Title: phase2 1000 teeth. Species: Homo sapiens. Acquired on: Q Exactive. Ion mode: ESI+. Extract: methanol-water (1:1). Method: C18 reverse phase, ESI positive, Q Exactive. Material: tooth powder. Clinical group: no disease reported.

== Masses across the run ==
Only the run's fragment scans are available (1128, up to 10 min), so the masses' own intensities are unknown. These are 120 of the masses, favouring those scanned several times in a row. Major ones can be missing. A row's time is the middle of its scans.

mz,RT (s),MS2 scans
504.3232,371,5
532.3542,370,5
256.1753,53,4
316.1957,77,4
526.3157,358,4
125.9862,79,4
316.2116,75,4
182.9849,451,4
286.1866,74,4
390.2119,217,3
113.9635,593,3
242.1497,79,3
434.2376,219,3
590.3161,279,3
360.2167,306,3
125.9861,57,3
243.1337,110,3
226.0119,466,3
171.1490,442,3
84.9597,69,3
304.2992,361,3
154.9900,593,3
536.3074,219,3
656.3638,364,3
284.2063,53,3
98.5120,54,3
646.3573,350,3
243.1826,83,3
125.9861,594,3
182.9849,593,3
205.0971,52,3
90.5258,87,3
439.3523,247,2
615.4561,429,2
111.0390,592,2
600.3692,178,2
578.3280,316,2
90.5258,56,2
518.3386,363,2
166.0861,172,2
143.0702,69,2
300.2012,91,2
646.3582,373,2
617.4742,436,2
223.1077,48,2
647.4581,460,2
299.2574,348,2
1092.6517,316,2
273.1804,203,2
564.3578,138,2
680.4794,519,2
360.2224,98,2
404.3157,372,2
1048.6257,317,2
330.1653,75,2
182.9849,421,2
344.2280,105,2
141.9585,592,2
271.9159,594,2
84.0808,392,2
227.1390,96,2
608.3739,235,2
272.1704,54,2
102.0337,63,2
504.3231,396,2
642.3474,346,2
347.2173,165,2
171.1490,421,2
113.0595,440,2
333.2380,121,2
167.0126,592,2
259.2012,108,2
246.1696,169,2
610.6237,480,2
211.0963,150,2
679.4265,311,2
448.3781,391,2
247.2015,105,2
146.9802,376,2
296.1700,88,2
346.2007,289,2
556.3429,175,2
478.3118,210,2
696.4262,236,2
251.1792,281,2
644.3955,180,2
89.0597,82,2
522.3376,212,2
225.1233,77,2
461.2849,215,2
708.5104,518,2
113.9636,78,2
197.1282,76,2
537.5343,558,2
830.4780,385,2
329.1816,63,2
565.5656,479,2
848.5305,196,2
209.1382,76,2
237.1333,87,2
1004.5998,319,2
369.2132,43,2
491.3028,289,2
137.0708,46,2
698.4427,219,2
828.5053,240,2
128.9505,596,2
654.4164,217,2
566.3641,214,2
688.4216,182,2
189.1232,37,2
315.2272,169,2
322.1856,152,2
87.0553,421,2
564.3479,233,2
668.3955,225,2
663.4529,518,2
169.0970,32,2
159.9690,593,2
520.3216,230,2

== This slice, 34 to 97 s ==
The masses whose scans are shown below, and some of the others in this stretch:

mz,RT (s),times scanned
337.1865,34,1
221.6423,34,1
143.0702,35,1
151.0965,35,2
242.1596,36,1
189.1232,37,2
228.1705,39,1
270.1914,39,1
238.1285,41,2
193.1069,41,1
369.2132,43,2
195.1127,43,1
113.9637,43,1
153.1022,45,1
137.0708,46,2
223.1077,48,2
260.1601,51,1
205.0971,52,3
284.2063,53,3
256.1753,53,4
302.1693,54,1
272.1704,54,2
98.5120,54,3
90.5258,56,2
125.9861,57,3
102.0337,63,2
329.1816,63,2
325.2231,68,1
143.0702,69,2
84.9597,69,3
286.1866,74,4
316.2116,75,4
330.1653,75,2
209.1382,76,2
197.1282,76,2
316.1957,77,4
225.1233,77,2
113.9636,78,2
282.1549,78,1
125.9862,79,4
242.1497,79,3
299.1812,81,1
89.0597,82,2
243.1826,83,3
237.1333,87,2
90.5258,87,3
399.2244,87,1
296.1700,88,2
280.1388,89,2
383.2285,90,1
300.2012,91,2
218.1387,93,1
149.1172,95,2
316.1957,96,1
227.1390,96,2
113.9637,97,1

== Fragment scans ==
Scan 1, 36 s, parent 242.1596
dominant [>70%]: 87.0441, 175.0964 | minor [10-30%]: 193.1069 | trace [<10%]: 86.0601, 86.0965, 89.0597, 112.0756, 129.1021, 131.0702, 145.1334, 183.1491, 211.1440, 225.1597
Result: By mass alone: 129.1021 C6H13N2O+. No formula scored well. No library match.

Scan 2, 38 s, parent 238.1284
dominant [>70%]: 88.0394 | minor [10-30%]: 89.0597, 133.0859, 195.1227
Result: [M+H]+ of C9H19NO6, probably 2-[2-[2-(2-hydroxyethoxy)ethoxy]ethoxy]ethyl carbamate, NC(=O)OCCOCCOCCOCCO. Likely class: Carboxylic acids and derivatives.
Fragment ions:
88.0394 = C3H6NO2+
89.0597 = C4H9O2+
133.0859 = C6H13O3+
195.1227 = C8H19O5+ (HNCO lost)
Candidates for C9H19NO6 [M+H]+, with the chance of each:
2-[2-[2-(2-hydroxyethoxy)ethoxy]ethoxy]ethyl carbamate, NC(=O)OCCOCCOCCOCCO, p=74%
other, p=26%

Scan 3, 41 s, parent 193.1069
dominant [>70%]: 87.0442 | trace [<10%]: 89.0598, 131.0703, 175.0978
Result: Tentative composition C8H17O5+. This ion alone may not settle the call.
Fragment ions:
87.0442 = C4H7O2+
89.0598 = C4H9O2+
131.0703 = C6H11O3+ (C2H6O2 lost)

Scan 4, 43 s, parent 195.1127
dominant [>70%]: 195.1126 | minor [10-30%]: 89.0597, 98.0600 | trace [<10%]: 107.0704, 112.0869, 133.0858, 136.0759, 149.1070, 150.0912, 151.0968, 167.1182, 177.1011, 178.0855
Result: Tentative composition C10H15N2O2+.
Fragment ions:
98.0600 = C5H8NO+ (C5H7NO lost)
136.0759 = C8H10NO+ (C2H5NO lost)
149.1070 = C9H13N2+ (CH2O2 lost)
150.0912 = C9H12NO+ (CH3NO lost)
167.1182 = C9H15N2O+ (CO lost)
178.0855 = C10H12NO2+ (NH3 lost)
195.1126 = C10H15N2O2+ (precursor)

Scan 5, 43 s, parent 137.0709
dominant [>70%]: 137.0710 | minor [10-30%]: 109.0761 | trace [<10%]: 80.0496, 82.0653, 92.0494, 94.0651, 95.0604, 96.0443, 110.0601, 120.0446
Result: Composition C7H9N2O+; not identified further.
Fragment ions:
80.0496 = C5H6N+ (C2H3NO lost)
82.0653 = C5H8N+ (C2HNO lost)
94.0651 = C6H8N+ (HNCO lost)
95.0604 = C5H7N2+ (C2H2O lost)
109.0761 = C6H9N2+ (CO lost)
110.0601 = C6H8NO+ (HCN lost)
137.0710 = C7H9N2O+ (precursor)

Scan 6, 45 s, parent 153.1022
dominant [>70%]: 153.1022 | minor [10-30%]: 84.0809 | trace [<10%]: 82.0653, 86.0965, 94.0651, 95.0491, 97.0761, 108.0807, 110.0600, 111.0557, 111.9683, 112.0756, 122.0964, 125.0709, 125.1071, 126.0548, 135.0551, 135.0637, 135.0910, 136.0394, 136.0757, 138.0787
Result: Ion C8H13N2O+, likely [M+H]+ of C8H12N2O; structure open.
Fragment ions:
82.0653 = C5H8N+ (C3H5NO lost)
84.0809 = C5H10N+ (C3H3NO lost)
86.0965 = C5H12N+ (C3HNO lost)
94.0651 = C6H8N+ (C2H5NO lost)
95.0491 = C6H7O+ (C2H6N2 lost)
97.0761 = C5H9N2+ (C3H4O lost)
108.0807 = C7H10N+ (CH3NO lost)
110.0600 = C6H8NO+ (C2H5N lost)
111.0557 = C5H7N2O+ (C3H6 lost)
112.0756 = C6H10NO+ (C2H3N lost)
125.0709 = C6H9N2O+ (C2H4 lost)
125.1071 = C7H13N2+ (CO lost)
135.0910 = C8H11N2+ (H2O lost)
136.0757 = C8H10NO+ (NH3 lost)
153.1022 = C8H13N2O+ (precursor)

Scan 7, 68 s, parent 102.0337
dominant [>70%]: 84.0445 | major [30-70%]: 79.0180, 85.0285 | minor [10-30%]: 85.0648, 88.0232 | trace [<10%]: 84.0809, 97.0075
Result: No formula scored well. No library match.

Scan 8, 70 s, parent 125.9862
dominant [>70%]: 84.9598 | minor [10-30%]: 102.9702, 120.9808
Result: Likely calcium adduct ion: CaC3H4NO2+.

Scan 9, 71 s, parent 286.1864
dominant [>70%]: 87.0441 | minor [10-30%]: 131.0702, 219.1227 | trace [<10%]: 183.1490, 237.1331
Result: Ion C11H28NO7+, likely [M+NH4]+ of C11H24O7; structure open.
Fragment ions:
87.0441 = C4H7O2+
131.0702 = C6H11O3+
219.1227 = C10H19O5+
237.1331 = C10H21O6+
Candidates for C11H24O7 [M+NH4]+, with the chance of each:
COC(O)COCCOCCOCCOCCO, p=15%
other, p=85%

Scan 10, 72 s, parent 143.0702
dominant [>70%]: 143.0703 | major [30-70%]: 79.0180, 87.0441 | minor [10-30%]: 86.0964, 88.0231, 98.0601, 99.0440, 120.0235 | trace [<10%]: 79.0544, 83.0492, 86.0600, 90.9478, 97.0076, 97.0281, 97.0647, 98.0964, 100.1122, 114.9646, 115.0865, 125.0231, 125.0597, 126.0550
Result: By mass alone: 99.0440 C5H7O2+, 98.0601 C5H8NO+, 97.0647 C6H9O+, 87.0441 C4H7O2+, 83.0492 C5H7O+, 79.0544 C6H7+. No formula scored well. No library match.

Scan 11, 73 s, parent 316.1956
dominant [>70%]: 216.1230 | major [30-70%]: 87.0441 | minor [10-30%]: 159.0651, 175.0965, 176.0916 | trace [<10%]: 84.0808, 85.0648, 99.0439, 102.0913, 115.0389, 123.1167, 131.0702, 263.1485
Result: By mass alone: 115.0389 C5H7O3+, 102.0913 C5H12NO+, 87.0441 C4H7O2+, 85.0648 C5H9O+, 84.0808 C5H10N+. No formula scored well. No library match.

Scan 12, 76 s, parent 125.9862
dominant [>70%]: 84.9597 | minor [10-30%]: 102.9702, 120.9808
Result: Likely calcium adduct ion: CaC3H4NO2+.

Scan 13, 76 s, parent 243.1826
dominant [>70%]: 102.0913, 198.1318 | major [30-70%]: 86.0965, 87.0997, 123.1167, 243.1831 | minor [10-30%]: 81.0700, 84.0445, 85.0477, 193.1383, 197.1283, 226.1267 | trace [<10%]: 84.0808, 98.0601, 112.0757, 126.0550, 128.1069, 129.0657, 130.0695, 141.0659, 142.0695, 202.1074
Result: By mass alone: 141.0659 C6H9N2O2+, 129.0657 C5H9N2O2+, 123.1167 C9H15+, 112.0757 C6H10NO+, 102.0913 C5H12NO+, 86.0965 C5H12N+, 84.0808 C5H10N+, 84.0445 C4H6NO+, 81.0700 C6H9+. Commonly read as 86.0965 (leucine or isoleucine immonium), 84.0445 (glutamate or glutamine fragment), though other structures fit. No formula scored well. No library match.

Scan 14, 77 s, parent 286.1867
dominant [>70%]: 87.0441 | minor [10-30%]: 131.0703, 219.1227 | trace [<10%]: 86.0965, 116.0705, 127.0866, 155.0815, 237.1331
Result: Tentative composition C11H28NO7+.
Fragment ions:
87.0441 = C4H7O2+
131.0703 = C6H11O3+
219.1227 = C10H19O5+
237.1331 = C10H21O6+
Candidates for C11H24O7 [M+NH4]+, with the chance of each:
COC(O)COCCOCCOCCOCCO, p=15%
other, p=85%

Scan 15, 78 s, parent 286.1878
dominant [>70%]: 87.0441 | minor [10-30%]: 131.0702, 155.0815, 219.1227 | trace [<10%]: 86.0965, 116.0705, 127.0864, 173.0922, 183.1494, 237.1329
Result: By mass alone: 155.0815 C7H11N2O2+, 127.0864 C6H11N2O+, 86.0965 C5H12N+. Ranked ion formulas (unconfirmed): C12H24N5O3+, score 0.12. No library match.

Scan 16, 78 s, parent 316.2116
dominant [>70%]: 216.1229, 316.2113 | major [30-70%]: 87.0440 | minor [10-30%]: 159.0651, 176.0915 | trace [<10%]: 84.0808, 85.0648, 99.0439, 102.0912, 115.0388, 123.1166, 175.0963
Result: Tentatively COC(=O)CCC(=O)OCCN1C(C)(C)CC(O)CC1(C)C (C16H29NO5, [M+H]+).
Fragment ions:
84.0808 = C5H10N+
85.0648 = C5H9O+
87.0440 = C4H7O2+
99.0439 = C5H7O2+
102.0912 = C5H12NO+
115.0388 = C5H7O3+
123.1166 = C9H15+
159.0651 = C7H11O4+
175.0963 = C8H15O4+
176.0915 = C7H14NO4+
216.1229 = C10H18NO4+
316.2113 = C16H30NO5+ (precursor)
Candidates for C16H29NO5 [M+H]+, with the chance of each:
COC(=O)CCC(=O)OCCN1C(C)(C)CC(O)CC1(C)C, p=64%
C=C(CC(=O)OC)OOCCN1C(C)(C)CC(O)CC1(C)C, p=6%
COC(=O)CCC(=O)OCCN1C(C)(C)CCC(O)C1(C)C, p=3%
other, p=27%

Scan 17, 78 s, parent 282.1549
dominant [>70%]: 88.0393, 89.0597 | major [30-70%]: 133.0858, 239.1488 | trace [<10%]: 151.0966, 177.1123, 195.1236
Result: Tentatively NC(=O)OCCOCCOCCOCCOCCO (C11H23NO7, [M+H]+). Likely class: Carboxylic acids and derivatives.
Fragment ions:
88.0393 = C3H6NO2+
89.0597 = C4H9O2+
133.0858 = C6H13O3+
151.0966 = C6H15O4+
177.1123 = C8H17O4+
239.1488 = C10H23O6+ (HNCO lost)
Candidates for C11H23NO7 [M+H]+, with the chance of each:
NC(=O)OCCOCCOCCOCCOCCO, p=68%
other, p=32%

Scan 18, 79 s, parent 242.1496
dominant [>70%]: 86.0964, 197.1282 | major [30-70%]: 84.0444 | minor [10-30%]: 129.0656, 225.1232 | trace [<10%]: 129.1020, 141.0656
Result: Tentatively CC(C)CC1NC(=O)C(CCC(N)=O)NC1=O or a related isomer (C11H19N3O3, [M+H]+). Likely class: Carboxylic acids and derivatives.
Fragment ions:
84.0444 = C4H6NO+
86.0964 = C5H12N+
129.0656 = C5H9N2O2+
129.1020 = C6H13N2O+
141.0656 = C6H9N2O2+
197.1282 = C10H17N2O2+ (CH3NO lost)
225.1232 = C11H17N2O3+ (NH3 lost)

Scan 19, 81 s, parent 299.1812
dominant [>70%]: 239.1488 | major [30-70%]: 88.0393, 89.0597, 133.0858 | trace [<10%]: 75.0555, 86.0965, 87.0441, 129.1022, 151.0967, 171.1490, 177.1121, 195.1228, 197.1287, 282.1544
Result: Appears at about the same time as scan 17, and together they fit one molecule, C11H23NO7, as [M+H]+ there and [M+NH4]+ here. [M+NH4]+ of C11H23NO7, probably NC(=O)OCCOCCOCCOCCOCCO.
Fragment ions:
86.0965 = C5H12N+
87.0441 = C4H7O2+
88.0393 = C3H6NO2+
89.0597 = C4H9O2+
129.1022 = C6H13N2O+
133.0858 = C6H13O3+
151.0967 = C6H15O4+
171.1490 = C9H19N2O+
177.1121 = C8H17O4+
239.1488 = C10H23O6+ (CH4N2O lost)
282.1544 = C11H24NO7+ (NH3 lost)
Candidates for C11H23NO7 [M+NH4]+, with the chance of each:
NC(=O)OCCOCCOCCOCCOCCO, p=73%
other, p=27%

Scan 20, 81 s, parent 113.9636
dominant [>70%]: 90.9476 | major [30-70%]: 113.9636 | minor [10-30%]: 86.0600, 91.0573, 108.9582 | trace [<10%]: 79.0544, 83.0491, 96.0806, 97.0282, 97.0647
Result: No formula scored well. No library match.

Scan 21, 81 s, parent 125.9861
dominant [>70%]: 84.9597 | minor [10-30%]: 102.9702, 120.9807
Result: Likely calcium adduct ion: CaC3H4NO2+.

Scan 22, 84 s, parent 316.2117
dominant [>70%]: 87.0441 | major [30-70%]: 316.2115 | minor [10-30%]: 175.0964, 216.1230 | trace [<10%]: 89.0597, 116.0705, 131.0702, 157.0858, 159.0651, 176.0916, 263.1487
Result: Tentatively COC(=O)CCC(=O)OCCN1C(C)(C)CC(O)CC1(C)C (C16H29NO5, [M+H]+). This scan alone may not settle the call.
Fragment ions:
87.0441 = C4H7O2+
89.0597 = C4H9O2+
116.0705 = C5H10NO2+
131.0702 = C6H11O3+
159.0651 = C7H11O4+
175.0964 = C8H15O4+
176.0916 = C7H14NO4+
216.1230 = C10H18NO4+
316.2115 = C16H30NO5+ (precursor)
Candidates for C16H29NO5 [M+H]+, with the chance of each:
COC(=O)CCC(=O)OCCN1C(C)(C)CC(O)CC1(C)C, p=54%
C=C(CC(=O)OC)OOCCN1C(C)(C)CC(O)CC1(C)C, p=6%
COC(=O)CCC(=O)OCCN1C(C)(C)CCC(O)C1(C)C, p=3%
other, p=37%

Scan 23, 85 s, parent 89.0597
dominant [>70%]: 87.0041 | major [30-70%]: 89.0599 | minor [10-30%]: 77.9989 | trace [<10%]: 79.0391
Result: Composition C4H9O2+; not identified further. This scan alone may not settle the call.

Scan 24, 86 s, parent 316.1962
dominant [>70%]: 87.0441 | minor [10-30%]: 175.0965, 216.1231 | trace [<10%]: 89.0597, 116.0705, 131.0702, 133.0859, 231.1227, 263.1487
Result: By mass alone: 89.0597 C4H9O2+, 87.0441 C4H7O2+. No formula scored well. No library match.

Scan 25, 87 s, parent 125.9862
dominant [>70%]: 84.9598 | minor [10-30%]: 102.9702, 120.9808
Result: Likely calcium adduct ion: CaC3H4NO2+.

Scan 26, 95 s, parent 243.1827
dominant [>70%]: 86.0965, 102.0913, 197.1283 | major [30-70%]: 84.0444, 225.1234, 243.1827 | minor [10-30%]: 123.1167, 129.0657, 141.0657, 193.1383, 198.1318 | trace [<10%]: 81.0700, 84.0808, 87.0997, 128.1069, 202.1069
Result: By mass alone: 141.0657 C6H9N2O2+, 129.0657 C5H9N2O2+, 123.1167 C9H15+, 102.0913 C5H12NO+, 86.0965 C5H12N+, 84.0808 C5H10N+, 84.0444 C4H6NO+, 81.0700 C6H9+. Commonly read as 86.0965 (leucine or isoleucine immonium), 84.0444 (glutamate or glutamine fragment), though other structures fit. No formula scored well. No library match.

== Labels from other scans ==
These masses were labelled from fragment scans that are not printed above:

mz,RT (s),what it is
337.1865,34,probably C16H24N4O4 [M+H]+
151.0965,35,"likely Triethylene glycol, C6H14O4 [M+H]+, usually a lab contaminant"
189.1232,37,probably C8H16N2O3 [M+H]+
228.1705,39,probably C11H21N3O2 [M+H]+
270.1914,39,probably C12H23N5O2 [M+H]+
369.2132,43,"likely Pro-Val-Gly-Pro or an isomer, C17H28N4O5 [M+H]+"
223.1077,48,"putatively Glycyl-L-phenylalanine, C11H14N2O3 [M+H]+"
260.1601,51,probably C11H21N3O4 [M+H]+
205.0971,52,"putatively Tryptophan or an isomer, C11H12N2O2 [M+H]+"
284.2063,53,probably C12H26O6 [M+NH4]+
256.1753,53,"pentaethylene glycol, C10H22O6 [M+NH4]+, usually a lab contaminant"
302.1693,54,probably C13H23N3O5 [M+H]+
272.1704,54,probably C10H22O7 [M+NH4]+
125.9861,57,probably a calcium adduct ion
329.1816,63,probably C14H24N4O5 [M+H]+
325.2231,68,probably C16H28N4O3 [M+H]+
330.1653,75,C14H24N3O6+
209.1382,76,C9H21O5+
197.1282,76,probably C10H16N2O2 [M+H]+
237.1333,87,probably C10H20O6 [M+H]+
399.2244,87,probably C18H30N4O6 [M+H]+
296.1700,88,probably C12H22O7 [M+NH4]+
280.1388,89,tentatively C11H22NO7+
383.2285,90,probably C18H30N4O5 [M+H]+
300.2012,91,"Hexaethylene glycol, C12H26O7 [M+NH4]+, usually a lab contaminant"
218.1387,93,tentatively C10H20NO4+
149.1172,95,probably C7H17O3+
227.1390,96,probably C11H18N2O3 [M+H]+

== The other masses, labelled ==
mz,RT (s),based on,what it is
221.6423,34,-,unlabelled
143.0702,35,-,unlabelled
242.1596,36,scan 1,unlabelled
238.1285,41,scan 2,"likely 2-[2-[2-(2-hydroxyethoxy)ethoxy]ethoxy]ethyl carbamate, C9H19NO6 [M+H]+, usually a lab contaminant"
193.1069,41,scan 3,tentatively C8H17O5+
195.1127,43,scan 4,tentatively C10H15N2O2+
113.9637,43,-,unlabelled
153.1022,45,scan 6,probably C8H12N2O [M+H]+
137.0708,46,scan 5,C7H9N2O+
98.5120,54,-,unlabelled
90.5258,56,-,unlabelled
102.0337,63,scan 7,unlabelled
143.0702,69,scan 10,unlabelled
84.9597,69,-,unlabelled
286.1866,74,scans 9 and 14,probably C11H24O7 [M+NH4]+
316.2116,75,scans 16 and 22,"tentatively COC(=O)CCC(=O)OCCN1C(C)(C)CC(O)CC1(C)C, C16H29NO5 [M+H]+, usually a lab contaminant"
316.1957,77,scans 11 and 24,unlabelled
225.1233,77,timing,probably [M+H-NH3]+ of the molecule that gives 242.1497 (tentatively CC(C)CC1NC(=O)C(CCC(N)=O)NC1=O or an isomer)
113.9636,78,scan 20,unlabelled
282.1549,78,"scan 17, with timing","probably [M+H]+ of the molecule that gives 299.1812 (likely NC(=O)OCCOCCOCCOCCOCCO), usually a lab contaminant"
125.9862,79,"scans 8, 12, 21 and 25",probably a calcium adduct ion
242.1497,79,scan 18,"tentatively CC(C)CC1NC(=O)C(CCC(N)=O)NC1=O or an isomer, C11H19N3O3 [M+H]+"
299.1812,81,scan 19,"likely NC(=O)OCCOCCOCCOCCOCCO, C11H23NO7 [M+NH4]+, usually a lab contaminant"
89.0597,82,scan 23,probably C4H9O2+
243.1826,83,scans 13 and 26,unlabelled
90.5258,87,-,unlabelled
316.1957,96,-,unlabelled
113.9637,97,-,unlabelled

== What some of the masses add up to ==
- At 79 s, 2 masses probably come from one molecule, tentatively CC(C)CC1NC(=O)C(CCC(N)=O)NC1=O or an isomer (C11H19N3O3): 242.1497 [M+H]+ and 225.1233 [M+H-NH3]+.
- At 81 s, 2 masses probably come from one molecule, likely NC(=O)OCCOCCOCCOCCOCCO (C11H23NO7), usually a lab contaminant: 299.1812 [M+NH4]+ and 282.1549 [M+H]+.